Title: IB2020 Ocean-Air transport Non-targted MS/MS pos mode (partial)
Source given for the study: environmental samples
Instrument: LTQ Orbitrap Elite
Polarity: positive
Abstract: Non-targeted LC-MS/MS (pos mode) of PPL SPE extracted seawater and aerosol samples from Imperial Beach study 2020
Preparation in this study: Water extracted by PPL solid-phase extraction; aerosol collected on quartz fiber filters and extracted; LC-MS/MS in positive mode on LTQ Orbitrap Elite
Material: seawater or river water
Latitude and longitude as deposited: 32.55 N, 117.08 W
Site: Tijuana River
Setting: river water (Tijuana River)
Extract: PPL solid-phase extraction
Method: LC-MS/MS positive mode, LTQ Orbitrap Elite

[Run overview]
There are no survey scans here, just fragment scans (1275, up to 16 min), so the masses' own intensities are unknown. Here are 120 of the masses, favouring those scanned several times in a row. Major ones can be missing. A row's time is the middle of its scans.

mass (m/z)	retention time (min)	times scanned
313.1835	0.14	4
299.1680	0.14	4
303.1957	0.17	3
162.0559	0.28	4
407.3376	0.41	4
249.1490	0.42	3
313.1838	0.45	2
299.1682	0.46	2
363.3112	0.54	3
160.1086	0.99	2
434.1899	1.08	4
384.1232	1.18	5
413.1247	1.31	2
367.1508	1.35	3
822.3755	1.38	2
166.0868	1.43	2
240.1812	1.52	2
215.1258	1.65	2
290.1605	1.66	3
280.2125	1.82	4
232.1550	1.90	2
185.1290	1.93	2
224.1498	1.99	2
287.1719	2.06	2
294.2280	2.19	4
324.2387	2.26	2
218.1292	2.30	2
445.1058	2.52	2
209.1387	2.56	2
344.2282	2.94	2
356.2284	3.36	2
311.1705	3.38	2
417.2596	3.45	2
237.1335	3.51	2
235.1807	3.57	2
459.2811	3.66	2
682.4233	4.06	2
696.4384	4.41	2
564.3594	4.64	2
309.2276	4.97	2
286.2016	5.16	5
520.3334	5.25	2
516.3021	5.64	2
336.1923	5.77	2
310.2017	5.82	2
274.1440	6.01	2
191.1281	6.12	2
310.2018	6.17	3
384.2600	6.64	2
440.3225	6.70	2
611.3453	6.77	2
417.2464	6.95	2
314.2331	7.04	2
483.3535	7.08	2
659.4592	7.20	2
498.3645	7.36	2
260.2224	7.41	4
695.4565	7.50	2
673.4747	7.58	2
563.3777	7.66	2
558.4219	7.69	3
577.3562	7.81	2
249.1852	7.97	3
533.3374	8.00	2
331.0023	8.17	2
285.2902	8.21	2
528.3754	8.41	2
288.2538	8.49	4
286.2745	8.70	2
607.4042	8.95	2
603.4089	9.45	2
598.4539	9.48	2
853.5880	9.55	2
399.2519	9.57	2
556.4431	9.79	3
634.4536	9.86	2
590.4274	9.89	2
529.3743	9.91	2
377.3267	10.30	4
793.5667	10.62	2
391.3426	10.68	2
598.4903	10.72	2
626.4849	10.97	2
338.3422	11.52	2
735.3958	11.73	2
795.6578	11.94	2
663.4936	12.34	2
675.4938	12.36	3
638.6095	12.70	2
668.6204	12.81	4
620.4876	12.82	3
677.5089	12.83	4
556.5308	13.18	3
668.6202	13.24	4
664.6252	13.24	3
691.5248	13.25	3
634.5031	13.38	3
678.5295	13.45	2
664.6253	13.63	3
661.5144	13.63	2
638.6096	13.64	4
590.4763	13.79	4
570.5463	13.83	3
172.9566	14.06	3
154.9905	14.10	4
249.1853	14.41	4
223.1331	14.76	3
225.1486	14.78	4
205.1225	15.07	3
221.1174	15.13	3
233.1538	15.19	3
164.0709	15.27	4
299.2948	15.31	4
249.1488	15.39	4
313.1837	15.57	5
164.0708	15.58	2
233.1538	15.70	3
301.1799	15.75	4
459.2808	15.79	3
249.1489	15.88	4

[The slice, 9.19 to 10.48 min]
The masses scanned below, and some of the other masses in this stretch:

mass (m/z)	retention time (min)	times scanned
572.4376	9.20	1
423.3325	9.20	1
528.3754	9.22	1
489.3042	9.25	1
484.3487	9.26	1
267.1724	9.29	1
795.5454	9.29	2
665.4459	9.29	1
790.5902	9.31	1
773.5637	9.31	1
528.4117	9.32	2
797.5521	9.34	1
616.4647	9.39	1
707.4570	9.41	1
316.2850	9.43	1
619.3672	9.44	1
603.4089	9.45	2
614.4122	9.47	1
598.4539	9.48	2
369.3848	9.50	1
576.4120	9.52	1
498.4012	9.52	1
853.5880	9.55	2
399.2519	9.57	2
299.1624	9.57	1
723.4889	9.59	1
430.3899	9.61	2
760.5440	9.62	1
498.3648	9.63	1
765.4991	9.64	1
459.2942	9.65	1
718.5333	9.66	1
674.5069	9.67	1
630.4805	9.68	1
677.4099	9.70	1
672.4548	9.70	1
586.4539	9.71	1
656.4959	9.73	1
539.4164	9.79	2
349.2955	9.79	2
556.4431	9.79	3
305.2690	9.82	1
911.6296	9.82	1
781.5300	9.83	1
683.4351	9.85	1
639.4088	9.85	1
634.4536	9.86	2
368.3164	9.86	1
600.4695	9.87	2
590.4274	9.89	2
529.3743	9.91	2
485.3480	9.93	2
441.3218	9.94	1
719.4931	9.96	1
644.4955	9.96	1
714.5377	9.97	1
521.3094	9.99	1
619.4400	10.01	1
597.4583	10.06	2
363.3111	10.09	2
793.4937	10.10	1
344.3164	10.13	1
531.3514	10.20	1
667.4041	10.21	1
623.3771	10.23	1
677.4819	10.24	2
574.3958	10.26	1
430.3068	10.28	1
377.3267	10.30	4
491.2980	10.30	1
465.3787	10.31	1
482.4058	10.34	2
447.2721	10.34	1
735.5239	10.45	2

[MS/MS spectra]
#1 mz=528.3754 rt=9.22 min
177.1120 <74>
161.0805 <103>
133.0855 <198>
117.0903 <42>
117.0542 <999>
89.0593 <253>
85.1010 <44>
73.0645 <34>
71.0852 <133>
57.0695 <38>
[M+NH4]+ of C25H50O10; best candidate, uncertain: CCCCCCCCOCCOCCOCCOCCOCCOCCOCCOCC(=O)OC. Likely class: Carboxylic acids and derivatives.
Assigned peaks: 177.1120: C8H17O4+ | 161.0805: C7H13O4+ | 133.0855: C6H13O3+ | 117.0903: C6H13O2+ | 117.0542: C5H9O3+ | 89.0593: C4H9O2+ | 85.1010: C6H13+ | 71.0852: C5H11+
Structure candidates for C25H50O10 [M+NH4]+, most likely first: CCCCCCCCOCCOCCOCCOCCOCCOCCOCCOCC(=O)OC, p=0.60 | something else, p=0.40

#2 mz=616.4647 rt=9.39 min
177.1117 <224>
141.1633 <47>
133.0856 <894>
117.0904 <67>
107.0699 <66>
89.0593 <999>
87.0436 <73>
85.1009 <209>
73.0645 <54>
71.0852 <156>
Level 3: related to the [M+NH4]+ ion of Polidocanol, CCCCCCCCCCCCOCCOCCOCCOCCOCCOCCOCCOCCOCCO, with +O (+15.9949 Da). Formula C30H62O11, [M+NH4]+. Likely change: an extra oxygen (hydroxylated or oxidized form). The formula is firmer than the structure.
Assigned peaks: 177.1117: C8H17O4+ | 133.0856: C6H13O3+ | 117.0904: C6H13O2+ | 107.0699: C4H11O3+ | 89.0593: C4H9O2+ | 87.0436: C4H7O2+ | 85.1009: C6H13+ | 73.0645: C4H9O+ | 71.0852: C5H11+

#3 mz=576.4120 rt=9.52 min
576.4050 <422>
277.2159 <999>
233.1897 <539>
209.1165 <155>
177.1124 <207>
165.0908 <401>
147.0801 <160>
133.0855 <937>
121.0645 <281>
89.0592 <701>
The ion is C30H58NO9+.
Assigned peaks: 576.4050: C30H58NO9+ (precursor) | 277.2159: C18H29O2+ | 233.1897: C16H25O+ | 209.1165: C12H17O3+ | 177.1124: C8H17O4+ | 165.0908: C10H13O2+ | 147.0801: C10H11O+ | 133.0855: C6H13O3+ | 121.0645: C8H9O+ | 89.0592: C4H9O2+

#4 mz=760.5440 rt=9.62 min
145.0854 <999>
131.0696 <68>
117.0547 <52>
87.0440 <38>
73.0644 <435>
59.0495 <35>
Low-mass fragments fit 145.0854 C7H13O3+, 131.0696 C6H11O3+, 117.0547 C5H9O3+, 73.0644 C4H9O+. No formula scored well. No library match.

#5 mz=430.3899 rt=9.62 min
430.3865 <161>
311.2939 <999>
The ion is C25H52NO4+. This scan alone may not settle the call.
Assigned peaks: 430.3865: C25H52NO4+ (precursor) | 311.2939: C20H39O2+

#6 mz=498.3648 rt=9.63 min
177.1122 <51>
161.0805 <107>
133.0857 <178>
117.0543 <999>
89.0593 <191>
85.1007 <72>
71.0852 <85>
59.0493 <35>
C24H52NO9+; most likely C24H48O9 as [M+NH4]+. No structure assigned.
Assigned peaks: 177.1122: C8H17O4+ | 161.0805: C7H13O4+ | 133.0857: C6H13O3+ | 117.0543: C5H9O3+ | 89.0593: C4H9O2+ | 85.1007: C6H13+ | 71.0852: C5H11+
Structure candidates for C24H48O9 [M+NH4]+, most likely first: CCCCCCCCCOCCOCCOCCOCCOCCOCCOCC(=O)OC (in silico), p=0.22 | something else, p=0.78

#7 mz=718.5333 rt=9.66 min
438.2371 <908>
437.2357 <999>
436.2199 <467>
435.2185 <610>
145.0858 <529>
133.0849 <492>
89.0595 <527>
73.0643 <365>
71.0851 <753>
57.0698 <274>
Tentative composition C35H76NO13+.

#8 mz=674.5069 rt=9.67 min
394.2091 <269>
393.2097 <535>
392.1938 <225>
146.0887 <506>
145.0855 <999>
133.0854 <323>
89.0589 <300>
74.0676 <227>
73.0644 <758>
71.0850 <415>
C33H72NO12+; most likely C33H68O12 as [M+NH4]+. No structure assigned. This scan alone may not settle the call.
Assigned peaks: 145.0855: C7H13O3+ | 133.0854: C6H13O3+ | 89.0589: C4H9O2+ | 73.0644: C4H9O+ | 71.0850: C5H11+
Structure candidates for C33H68O12 [M+NH4]+, most likely first: CCCCCCCCCCCOCCOCCOCCOCCOCCOCCOCCOCCOCCOCCOCCO, p=0.24 | CCCCCCCOCCOCCOCCOCCOCCOCCOCCOCCOCCOCCOCCOCCCC, p=0.05 | CCCCCCOCCOCCOCCOCCOCCOCCOCCOCCOCCOCCOCCOCC(C)CC, p=0.04 | CCCCCCOCCOCCOCCOCCOCCOCCOCCOCCOCCOCCOCCOCCCCC, p=0.03 | something else, p=0.64

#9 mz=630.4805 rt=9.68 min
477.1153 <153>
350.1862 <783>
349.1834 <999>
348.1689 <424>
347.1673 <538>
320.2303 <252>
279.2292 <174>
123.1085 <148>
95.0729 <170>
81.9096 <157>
The ion is C31H68NO11+. This scan alone may not settle the call.

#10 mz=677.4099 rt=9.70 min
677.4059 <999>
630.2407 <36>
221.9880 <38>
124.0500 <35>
Tentative composition C32H62NaO13+. Another ion of the same compound would help confirm this.

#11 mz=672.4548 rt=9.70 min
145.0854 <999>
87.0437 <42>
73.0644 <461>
C32H66NO13+; most likely C32H62O13 as [M+NH4]+. No structure assigned.
Assigned peaks: 145.0854: C7H13O3+ | 87.0437: C4H7O2+ | 73.0644: C4H9O+

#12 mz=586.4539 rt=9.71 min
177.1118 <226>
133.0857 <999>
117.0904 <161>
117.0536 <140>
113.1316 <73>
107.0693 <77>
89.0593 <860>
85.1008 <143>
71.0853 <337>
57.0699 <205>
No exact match. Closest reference: Polidocanol, CCCCCCCCCCCCOCCOCCOCCOCCOCCOCCOCCOCCOCCO ([M+NH4]+ 600.4681), shifted by -14.0157 (-CH2). That gives C29H60O10 ([M+NH4]+). The scaffold is a hypothesis.
Assigned peaks: 177.1118: C8H17O4+ | 133.0857: C6H13O3+ | 117.0904: C6H13O2+ | 117.0536: C5H9O3+ | 113.1316: C8H17+ | 107.0693: C4H11O3+ | 89.0593: C4H9O2+ | 85.1008: C6H13+ | 71.0853: C5H11+ | 57.0699: C4H9+

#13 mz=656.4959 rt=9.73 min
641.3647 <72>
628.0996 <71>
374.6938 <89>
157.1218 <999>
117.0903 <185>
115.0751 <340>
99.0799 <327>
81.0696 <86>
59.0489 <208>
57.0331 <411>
C33H70NO11+; most likely C33H66O11 as [M+NH4]+. No structure assigned. Likely class: Organooxygen compounds.
Assigned peaks: 157.1218: C9H17O2+ | 117.0903: C6H13O2+ | 115.0751: C6H11O2+ | 99.0799: C6H11O+ | 81.0696: C6H9+ | 59.0489: C3H7O+ | 57.0331: C3H5O+
Structure candidates for C33H66O11 [M+NH4]+, most likely first: C=CCOCC(C)OCC(C)OCC(C)OCC(C)OCC(C)OCC(C)OCC(C)OCC(C)OCC(C)OCC(C)O (in silico), p=0.10 | C=CCOC(C)COC(C)COC(C)COC(C)COC(C)COC(C)COC(C)COC(C)COC(C)COC(C)CO (in silico), p=0.08 | CCC(C)(C)C(=O)OCC(C)OCC(C)OCC(C)OCC(C)OCC(C)OCC(C)OCC(C)OCC(C)OCC(C)O, p=0.03 | C=CCOCCCOCCCOCCCOCCCOCCCOCCCOCCCOCCCOCCCOCC(C)O, p=0.03 | something else, p=0.76

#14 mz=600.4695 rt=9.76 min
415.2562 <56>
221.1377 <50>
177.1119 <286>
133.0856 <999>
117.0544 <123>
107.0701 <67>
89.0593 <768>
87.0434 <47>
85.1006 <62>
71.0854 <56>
[M+NH4]+ of C30H62O10; probably Polidocanol, CCCCCCCCCCCCOCCOCCOCCOCCOCCOCCOCCOCCOCCO or a near isomer. Likely class: Organooxygen compounds.
Assigned peaks: 221.1377: C10H21O5+ | 177.1119: C8H17O4+ | 133.0856: C6H13O3+ | 117.0544: C5H9O3+ | 107.0701: C4H11O3+ | 89.0593: C4H9O2+ | 87.0434: C4H7O2+ | 85.1006: C6H13+ | 71.0854: C5H11+

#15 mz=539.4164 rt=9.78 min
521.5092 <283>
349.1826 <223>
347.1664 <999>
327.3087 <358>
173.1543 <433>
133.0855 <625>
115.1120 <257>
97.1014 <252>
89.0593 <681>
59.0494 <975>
C28H59O9+; most likely C28H58O9 as [M+H]+. No structure assigned.
Assigned peaks: 133.0855: C6H13O3+ | 115.1120: C7H15O+ | 97.1014: C7H13+ | 89.0593: C4H9O2+ | 59.0494: C3H7O+
Structure candidates for C28H58O9 [M+H]+, most likely first: Octaethylene glycol monododecyl ether, CCCCCCCCCCCCOCCOCCOCCOCCOCCOCCOCCOCCO, p=0.38 | CCCCOCC(C)OCC(C)OCC(C)OCC(C)OCC(C)OCC(C)OCC(C)OCC(C)O, p=0.06 | CCCCCCCCCCOCC(C)OCC(C)OCCOCCOCCOCCOCCOCCO, p=0.04 | something else, p=0.52

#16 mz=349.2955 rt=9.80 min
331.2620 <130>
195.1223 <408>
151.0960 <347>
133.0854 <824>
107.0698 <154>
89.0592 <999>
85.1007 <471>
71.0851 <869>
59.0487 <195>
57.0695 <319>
[M+H]+ of C19H40O5; a weak lead is 2-[2-[2-(2-undecoxyethoxy)ethoxy]ethoxy]ethanol, CCCCCCCCCCCOCCOCCOCCOCCO or something close to it. Likely class: Organooxygen compounds.
Assigned peaks: 195.1223: C8H19O5+ | 151.0960: C6H15O4+ | 107.0698: C4H11O3+ | 85.1007: C6H13+ | 71.0851: C5H11+ | 59.0487: C3H7O+ | 57.0695: C4H9+

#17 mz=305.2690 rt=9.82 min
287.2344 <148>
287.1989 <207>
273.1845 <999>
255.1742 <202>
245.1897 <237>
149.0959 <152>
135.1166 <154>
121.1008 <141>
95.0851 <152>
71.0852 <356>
C17H37O4+; most likely C17H36O4 as [M+H]+. No structure assigned.

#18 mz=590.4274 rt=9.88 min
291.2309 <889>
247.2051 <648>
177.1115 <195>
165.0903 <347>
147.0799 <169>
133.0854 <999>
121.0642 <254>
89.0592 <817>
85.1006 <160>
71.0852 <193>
[M+NH4]+ of C31H56O9; a weak lead is CCCCCCCCCc1ccc(OCCOCCOCCOCCOCCOCCOCCOCCO)cc1 or something close to it.
Assigned peaks: 291.2309: C19H31O2+ | 247.2051: C17H27O+ | 165.0903: C10H13O2+ | 147.0799: C10H11O+ | 121.0642: C8H9O+ | 85.1006: C6H13+ | 71.0852: C5H11+
Structure candidates for C31H56O9 [M+NH4]+, most likely first: CCCCCCCCCc1ccc(OCCOCCOCCOCCOCCOCCOCCOCCO)cc1, p=0.30 | CCCCCCC(C)(C)c1ccc(OCCOCCOCCOCCOCCOCCOCCOCCO)cc1, p=0.20 | something else, p=0.50

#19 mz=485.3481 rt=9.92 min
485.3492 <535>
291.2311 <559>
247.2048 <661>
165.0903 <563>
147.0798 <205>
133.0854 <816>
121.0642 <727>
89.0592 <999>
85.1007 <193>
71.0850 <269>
Ranked ion formulas (unconfirmed): C27H49O7+, score 0.89. The first would be C27H48O7 as [M+H]+. Under C27H49O7+: assigned ions: 291.2311 C19H31O2+, 247.2048 C17H27O+, 165.0903 C10H13O2+, 147.0798 C10H11O+, 121.0642 C8H9O+, 85.1007 C6H13+, 71.0850 C5H11+. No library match.

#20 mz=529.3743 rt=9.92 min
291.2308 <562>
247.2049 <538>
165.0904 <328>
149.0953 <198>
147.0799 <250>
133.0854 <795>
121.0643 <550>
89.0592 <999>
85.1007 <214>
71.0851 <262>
C29H53O8+; most likely C29H52O8 as [M+H]+. No structure assigned.
Assigned peaks: 291.2308: C19H31O2+ | 247.2049: C17H27O+ | 165.0904: C10H13O2+ | 149.0953: C10H13O+ | 147.0799: C10H11O+ | 121.0643: C8H9O+ | 85.1007: C6H13+ | 71.0851: C5H11+
Structure candidates for C29H52O8 [M+H]+, most likely first: CCCCCCCCCc1ccc(OCCOCCOCCOCCOCCOCCOCCO)cc1, p=0.22 | CCCCCCC(C)(C)c1ccc(OCCOCCOCCOCCOCCOCCOCCO)cc1, p=0.15 | something else, p=0.63

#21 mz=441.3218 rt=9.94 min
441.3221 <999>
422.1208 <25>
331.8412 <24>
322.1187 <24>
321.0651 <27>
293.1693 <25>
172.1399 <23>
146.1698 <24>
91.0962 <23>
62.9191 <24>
Tentative composition C25H45O6+. This scan alone may not settle the call.

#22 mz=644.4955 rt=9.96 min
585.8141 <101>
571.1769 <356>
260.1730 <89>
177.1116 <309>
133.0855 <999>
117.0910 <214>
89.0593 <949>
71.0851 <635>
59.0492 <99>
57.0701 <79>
[M+NH4]+ of C32H66O11; a weak lead is CCCCCCCCCCCCOCCOCCOCCOCCOCCOCCOCCOCCOCCOCCO or something close to it. Likely class: Organooxygen compounds.
Assigned peaks: 177.1116: C8H17O4+ | 133.0855: C6H13O3+ | 117.0910: C6H13O2+ | 89.0593: C4H9O2+ | 71.0851: C5H11+ | 59.0492: C3H7O+ | 57.0701: C4H9+

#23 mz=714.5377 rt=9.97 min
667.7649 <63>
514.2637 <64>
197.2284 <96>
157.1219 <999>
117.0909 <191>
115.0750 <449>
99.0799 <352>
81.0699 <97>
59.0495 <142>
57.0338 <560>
Tentative composition C36H76NO12+.
Assigned peaks: 157.1219: C9H17O2+ | 117.0909: C6H13O2+ | 115.0750: C6H11O2+ | 99.0799: C6H11O+ | 81.0699: C6H9+ | 59.0495: C3H7O+ | 57.0338: C3H5O+
Structure candidates for C36H72O12 [M+NH4]+, most likely first: C=CCOCC(C)OCC(C)OCC(C)OCC(C)OCC(C)OCC(C)OCC(C)OCC(C)OCC(C)OCC(C)OCC(C)O (in silico), p=0.14 | something else, p=0.86

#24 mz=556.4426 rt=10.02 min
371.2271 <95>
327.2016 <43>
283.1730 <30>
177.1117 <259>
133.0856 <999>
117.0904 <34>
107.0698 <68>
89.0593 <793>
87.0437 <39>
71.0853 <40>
This mass peaks at the same time as that of scan 15, and together they fit one molecule, C28H58O9, as [M+H]+ there and [M+NH4]+ here. [M+NH4]+ of C28H58O9; probably Octaethylene glycol monododecyl ether, CCCCCCCCCCCCOCCOCCOCCOCCOCCOCCOCCOCCO or a near isomer. Likely class: Organooxygen compounds.
Assigned peaks: 371.2271: C16H35O9+ | 177.1117: C8H17O4+ | 133.0856: C6H13O3+ | 107.0698: C4H11O3+ | 89.0593: C4H9O2+ | 71.0853: C5H11+

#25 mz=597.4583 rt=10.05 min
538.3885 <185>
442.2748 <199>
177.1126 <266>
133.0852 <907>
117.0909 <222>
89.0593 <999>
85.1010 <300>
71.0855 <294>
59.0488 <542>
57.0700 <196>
C31H65O10+; most likely C31H64O10 as [M+H]+. No structure assigned.
Assigned peaks: 133.0852: C6H13O3+ | 117.0909: C6H13O2+ | 89.0593: C4H9O2+ | 85.1010: C6H13+ | 71.0855: C5H11+ | 59.0488: C3H7O+ | 57.0700: C4H9+
Structure candidates for C31H64O10 [M+H]+, most likely first: CCCCCCCCCCCCCOCCOCCOCCOCCOCCOCCOCCOCCOCCO, p=0.38 | something else, p=0.62

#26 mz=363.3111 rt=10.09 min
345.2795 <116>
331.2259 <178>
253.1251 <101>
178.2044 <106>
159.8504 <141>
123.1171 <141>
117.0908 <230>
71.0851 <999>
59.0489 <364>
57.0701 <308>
C20H43O5+; most likely C20H42O5 as [M+H]+. No structure assigned.
Assigned peaks: 123.1171: C9H15+ | 117.0908: C6H13O2+ | 71.0851: C5H11+ | 59.0489: C3H7O+ | 57.0701: C4H9+
Structure candidates for C20H42O5 [M+H]+, most likely first: 2-[2-[2-(2-octan-2-yloxypropoxy)propoxy]propoxy]propan-1-ol, CCCCCCC(C)OC(C)COC(C)COC(C)COC(C)CO, p=0.16 | 2-[2-[2-(2-octoxypropoxy)propoxy]propoxy]propan-1-ol, CCCCCCCCOC(C)COC(C)COC(C)COC(C)CO, p=0.14 | CCCCC(CC)COCC(C)OCC(C)OCC(C)OCC(C)O, p=0.14 | CC(C)CCCCCOC(C)COC(C)COC(C)COC(C)CO, p=0.09 | CCCCCCCCOCC(C)OCC(C)OCC(C)OCC(C)O, p=0.09 | something else, p=0.38

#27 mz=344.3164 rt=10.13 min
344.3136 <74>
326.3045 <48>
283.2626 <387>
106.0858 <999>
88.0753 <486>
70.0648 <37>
[M+H]+ of C20H41NO3; probably N,N-bis(2-hydroxyethyl)hexadecanamide, CCCCCCCCCCCCCCCC(=O)N(CCO)CCO or a near isomer. Likely class: Fatty Acyls.
Assigned peaks: 344.3136: C20H42NO3+ (precursor) | 326.3045: C20H40NO2+ | 283.2626: C18H35O2+ | 106.0858: C4H12NO2+ | 88.0753: C4H10NO+

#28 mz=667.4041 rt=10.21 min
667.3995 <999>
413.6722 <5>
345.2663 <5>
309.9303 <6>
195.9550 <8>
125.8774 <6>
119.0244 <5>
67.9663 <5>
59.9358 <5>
Tentative composition C34H60NaO11+. This scan alone may not settle the call.

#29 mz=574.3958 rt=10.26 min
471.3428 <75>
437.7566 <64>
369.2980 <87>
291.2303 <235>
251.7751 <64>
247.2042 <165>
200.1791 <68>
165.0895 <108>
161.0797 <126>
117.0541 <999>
[M+NH4]+ of C30H52O9; a weak lead is CCCCCCCCCc1ccc(OCCOCCOCCOCCOCCOCCOCC(=O)OC)cc1 or something close to it. Likely class: Phenol ethers.
Assigned peaks: 369.2980: C22H41O4+ | 291.2303: C19H31O2+ | 247.2042: C17H27O+ | 165.0895: C10H13O2+ | 161.0797: C7H13O4+ | 117.0541: C5H9O3+
Structure candidates for C30H52O9 [M+NH4]+, most likely first: CCCCCCCCCc1ccc(OCCOCCOCCOCCOCCOCCOCC(=O)OC)cc1, p=0.41 | CCCCCCCCCc1ccc(OCCOCCOCCOCCOCCOCCOCCC(=O)O)cc1, p=0.19 | something else, p=0.40

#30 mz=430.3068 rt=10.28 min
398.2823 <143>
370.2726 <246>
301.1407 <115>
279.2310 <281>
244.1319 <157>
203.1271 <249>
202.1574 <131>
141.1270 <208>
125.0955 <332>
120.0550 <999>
C25H40N3O3+; most likely C25H39N3O3 as [M+H]+. No structure assigned.
Assigned peaks: 370.2726: C24H36NO2+ | 279.2310: C18H31O2+ | 244.1319: C15H18NO2+ | 202.1574: C14H20N+ | 141.1270: C9H17O+ | 125.0955: C8H13O+ | 120.0550: C6H6N3+

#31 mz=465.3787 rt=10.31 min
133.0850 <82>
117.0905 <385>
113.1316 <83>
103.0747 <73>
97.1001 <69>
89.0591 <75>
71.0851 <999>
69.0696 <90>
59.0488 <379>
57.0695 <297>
C25H53O7+; most likely C25H52O7 as [M+H]+. No structure assigned. Likely class: Organooxygen compounds.
Assigned peaks: 117.0905: C6H13O2+ | 113.1316: C8H17+ | 103.0747: C5H11O2+ | 97.1001: C7H13+ | 71.0851: C5H11+ | 69.0696: C5H9+ | 59.0488: C3H7O+ | 57.0695: C4H9+

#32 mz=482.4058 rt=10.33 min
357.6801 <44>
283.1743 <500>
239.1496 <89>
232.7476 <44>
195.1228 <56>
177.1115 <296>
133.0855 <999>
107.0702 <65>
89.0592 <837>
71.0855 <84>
Appears at about the same time as scan 31, and together they fit one molecule, C25H52O7, as [M+H]+ there and [M+NH4]+ here. That would make the ion C25H56NO7+.
Assigned peaks: 283.1743: C12H27O7+ | 195.1228: C8H19O5+ | 107.0702: C4H11O3+ | 71.0855: C5H11+
Structure candidates for C25H52O7 [M+NH4]+, most likely first: CCCCCCCCCCCCCOCCOCCOCCOCCOCCOCCO, p=0.27 | CCCCCCCCCCCC(C)OCCOCCOCCOCCOCCOCCO (in silico), p=0.08 | something else, p=0.65

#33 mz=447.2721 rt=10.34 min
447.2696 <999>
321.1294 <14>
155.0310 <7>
The ion is C24H40NaO6+.
Assigned peaks: 447.2696: C24H40NaO6+ (precursor) | 321.1294: C15H22NaO6+ | 155.0310: C5H8NaO4+

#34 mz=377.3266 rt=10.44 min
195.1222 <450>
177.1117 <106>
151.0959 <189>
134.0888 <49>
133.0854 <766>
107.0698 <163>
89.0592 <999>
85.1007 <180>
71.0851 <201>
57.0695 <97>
[M+H]+ of C21H44O5; a weak lead is 2-[2-[2-(2-tridecoxyethoxy)ethoxy]ethoxy]ethanol, CCCCCCCCCCCCCOCCOCCOCCOCCO or something close to it. Likely class: Organooxygen compounds.
Assigned peaks: 195.1222: C8H19O5+ | 151.0959: C6H15O4+ | 107.0698: C4H11O3+ | 85.1007: C6H13+ | 71.0851: C5H11+ | 57.0695: C4H9+

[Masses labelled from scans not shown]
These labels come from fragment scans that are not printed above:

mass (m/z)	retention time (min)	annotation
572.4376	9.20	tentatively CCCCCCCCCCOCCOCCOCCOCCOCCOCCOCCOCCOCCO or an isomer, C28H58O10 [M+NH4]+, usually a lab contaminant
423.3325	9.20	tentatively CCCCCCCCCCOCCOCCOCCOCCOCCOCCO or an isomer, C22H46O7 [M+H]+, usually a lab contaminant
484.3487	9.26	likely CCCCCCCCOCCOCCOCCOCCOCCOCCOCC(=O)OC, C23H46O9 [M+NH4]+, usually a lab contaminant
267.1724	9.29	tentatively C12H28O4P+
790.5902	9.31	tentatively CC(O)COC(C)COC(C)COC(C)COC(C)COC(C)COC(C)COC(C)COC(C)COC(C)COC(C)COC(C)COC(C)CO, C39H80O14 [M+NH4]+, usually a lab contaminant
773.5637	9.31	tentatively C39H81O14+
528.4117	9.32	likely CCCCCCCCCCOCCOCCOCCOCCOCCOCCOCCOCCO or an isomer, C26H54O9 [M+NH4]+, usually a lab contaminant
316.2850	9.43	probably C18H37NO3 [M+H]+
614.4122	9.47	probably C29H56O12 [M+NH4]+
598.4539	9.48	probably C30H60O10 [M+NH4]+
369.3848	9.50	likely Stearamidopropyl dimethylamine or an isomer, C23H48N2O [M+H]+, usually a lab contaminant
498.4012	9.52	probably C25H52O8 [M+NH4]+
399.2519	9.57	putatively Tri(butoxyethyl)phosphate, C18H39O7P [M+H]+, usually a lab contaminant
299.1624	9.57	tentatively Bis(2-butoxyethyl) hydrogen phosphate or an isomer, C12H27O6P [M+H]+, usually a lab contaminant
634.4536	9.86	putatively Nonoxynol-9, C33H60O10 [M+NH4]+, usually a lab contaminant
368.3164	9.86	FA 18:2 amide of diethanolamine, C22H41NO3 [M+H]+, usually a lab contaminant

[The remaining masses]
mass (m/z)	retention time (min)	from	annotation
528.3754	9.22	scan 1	tentatively CCCCCCCCOCCOCCOCCOCCOCCOCCOCCOCC(=O)OC, C25H50O10 [M+NH4]+, usually a lab contaminant
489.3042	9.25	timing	probably [M+Na]+ of the molecule that gives 484.3487 (likely CCCCCCCCOCCOCCOCCOCCOCCOCCOCC(=O)OC), usually a lab contaminant
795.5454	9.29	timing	probably [M+Na]+ of the molecule that gives 790.5902 (C39H80O14), usually a lab contaminant
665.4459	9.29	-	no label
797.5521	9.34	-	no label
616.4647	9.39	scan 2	probably C30H62O11 [M+NH4]+
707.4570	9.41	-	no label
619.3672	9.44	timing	probably [M+Na]+ of the molecule that gives 614.4122 (C29H56O12)
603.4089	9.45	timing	probably [M+Na]+ of the molecule that gives 598.4539 (C30H60O10)
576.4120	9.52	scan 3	C30H58NO9+
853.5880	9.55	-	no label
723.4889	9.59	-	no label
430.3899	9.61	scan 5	probably C25H52NO4+
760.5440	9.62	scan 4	no label
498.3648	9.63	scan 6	probably C24H48O9 [M+NH4]+
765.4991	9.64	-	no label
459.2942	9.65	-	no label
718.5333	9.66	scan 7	tentatively C35H76NO13+
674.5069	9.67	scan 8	probably C33H68O12 [M+NH4]+
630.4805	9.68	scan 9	probably C31H68NO11+
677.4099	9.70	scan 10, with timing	probably [M+Na]+ of the molecule that gives 672.4548 (C32H62O13)
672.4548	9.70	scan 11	probably C32H62O13 [M+NH4]+
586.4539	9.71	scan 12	probably C29H60O10 [M+NH4]+
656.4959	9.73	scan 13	probably C33H66O11 [M+NH4]+
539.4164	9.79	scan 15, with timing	probably [M+H]+ of the molecule that gives 556.4431 (likely Octaethylene glycol monododecyl ether or an isomer), usually a lab contaminant
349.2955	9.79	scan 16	tentatively 2-[2-[2-(2-undecoxyethoxy)ethoxy]ethoxy]ethanol or an isomer, C19H40O5 [M+H]+, usually a lab contaminant
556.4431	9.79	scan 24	likely Octaethylene glycol monododecyl ether or an isomer, C28H58O9 [M+NH4]+, usually a lab contaminant
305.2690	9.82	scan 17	probably C17H36O4 [M+H]+
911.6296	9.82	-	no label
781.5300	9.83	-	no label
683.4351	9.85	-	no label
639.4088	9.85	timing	probably [M+Na]+ of the molecule that gives 634.4536 (putatively Nonoxynol-9), usually a lab contaminant
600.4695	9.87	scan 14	likely Polidocanol or an isomer, C30H62O10 [M+NH4]+, usually a lab contaminant
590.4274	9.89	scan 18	tentatively CCCCCCCCCc1ccc(OCCOCCOCCOCCOCCOCCOCCOCCO)cc1 or an isomer, C31H56O9 [M+NH4]+, usually a lab contaminant
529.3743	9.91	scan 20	probably C29H52O8 [M+H]+
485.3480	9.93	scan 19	no label
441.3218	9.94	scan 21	tentatively C25H45O6+
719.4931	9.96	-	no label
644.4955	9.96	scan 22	tentatively CCCCCCCCCCCCOCCOCCOCCOCCOCCOCCOCCOCCOCCOCCO or an isomer, C32H66O11 [M+NH4]+, usually a lab contaminant
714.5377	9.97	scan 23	tentatively C36H76NO12+
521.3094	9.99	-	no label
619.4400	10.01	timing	probably [M+Na]+ of the molecule that gives 597.4583 (C31H64O10)
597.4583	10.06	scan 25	probably C31H64O10 [M+H]+
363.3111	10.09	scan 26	probably C20H42O5 [M+H]+
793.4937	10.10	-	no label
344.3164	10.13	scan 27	likely N,N-bis(2-hydroxyethyl)hexadecanamide or an isomer, C20H41NO3 [M+H]+, usually a lab contaminant
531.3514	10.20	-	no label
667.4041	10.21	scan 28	tentatively C34H60NaO11+
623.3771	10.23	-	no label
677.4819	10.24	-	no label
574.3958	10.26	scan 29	tentatively CCCCCCCCCc1ccc(OCCOCCOCCOCCOCCOCCOCC(=O)OC)cc1 or an isomer, C30H52O9 [M+NH4]+, usually a lab contaminant
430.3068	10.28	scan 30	probably C25H39N3O3 [M+H]+
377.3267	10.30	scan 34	tentatively 2-[2-[2-(2-tridecoxyethoxy)ethoxy]ethoxy]ethanol or an isomer, C21H44O5 [M+H]+, usually a lab contaminant
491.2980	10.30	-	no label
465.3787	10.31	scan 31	probably C25H52O7 [M+H]+
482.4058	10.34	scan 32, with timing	probably [M+NH4]+ of the molecule that gives 465.3787 (C25H52O7)
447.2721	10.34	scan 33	C24H40NaO6+
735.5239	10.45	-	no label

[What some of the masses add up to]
- At 9.26 min, 2 masses probably come from one molecule, likely CCCCCCCCOCCOCCOCCOCCOCCOCCOCC(=O)OC (C23H46O9), usually a lab contaminant: 484.3487 [M+NH4]+ and 489.3042 [M+Na]+.
- At 9.31 min, 2 masses probably come from one molecule, tentatively CC(O)COC(C)COC(C)COC(C)COC(C)COC(C)COC(C)COC(C)COC(C)COC(C)COC(C)COC(C)COC(C)CO (C39H80O14), usually a lab contaminant: 790.5902 [M+NH4]+ and 795.5454 [M+Na]+.
- At 9.47 min, 2 masses probably come from one molecule, C29H56O12: 614.4122 [M+NH4]+ and 619.3672 [M+Na]+.
- At 9.48 min, 2 masses probably come from one molecule, C30H60O10: 598.4539 [M+NH4]+ and 603.4089 [M+Na]+.
- At 9.70 min, 2 masses probably come from one molecule, C32H62O13: 672.4548 [M+NH4]+ and 677.4099 [M+Na]+.
- At 9.79 min, 2 masses probably come from one molecule, likely Octaethylene glycol monododecyl ether or an isomer (C28H58O9), usually a lab contaminant: 556.4431 [M+NH4]+ and 539.4164 [M+H]+.
- At 9.86 min, 2 masses probably come from one molecule, putatively Nonoxynol-9 (C33H60O10), usually a lab contaminant: 634.4536 [M+NH4]+ and 639.4088 [M+Na]+.
- At 10.06 min, 2 masses probably come from one molecule, C31H64O10: 597.4583 [M+H]+ and 619.4400 [M+Na]+.
- At 10.31 min, 2 masses probably come from one molecule, C25H52O7: 465.3787 [M+H]+ and 482.4058 [M+NH4]+.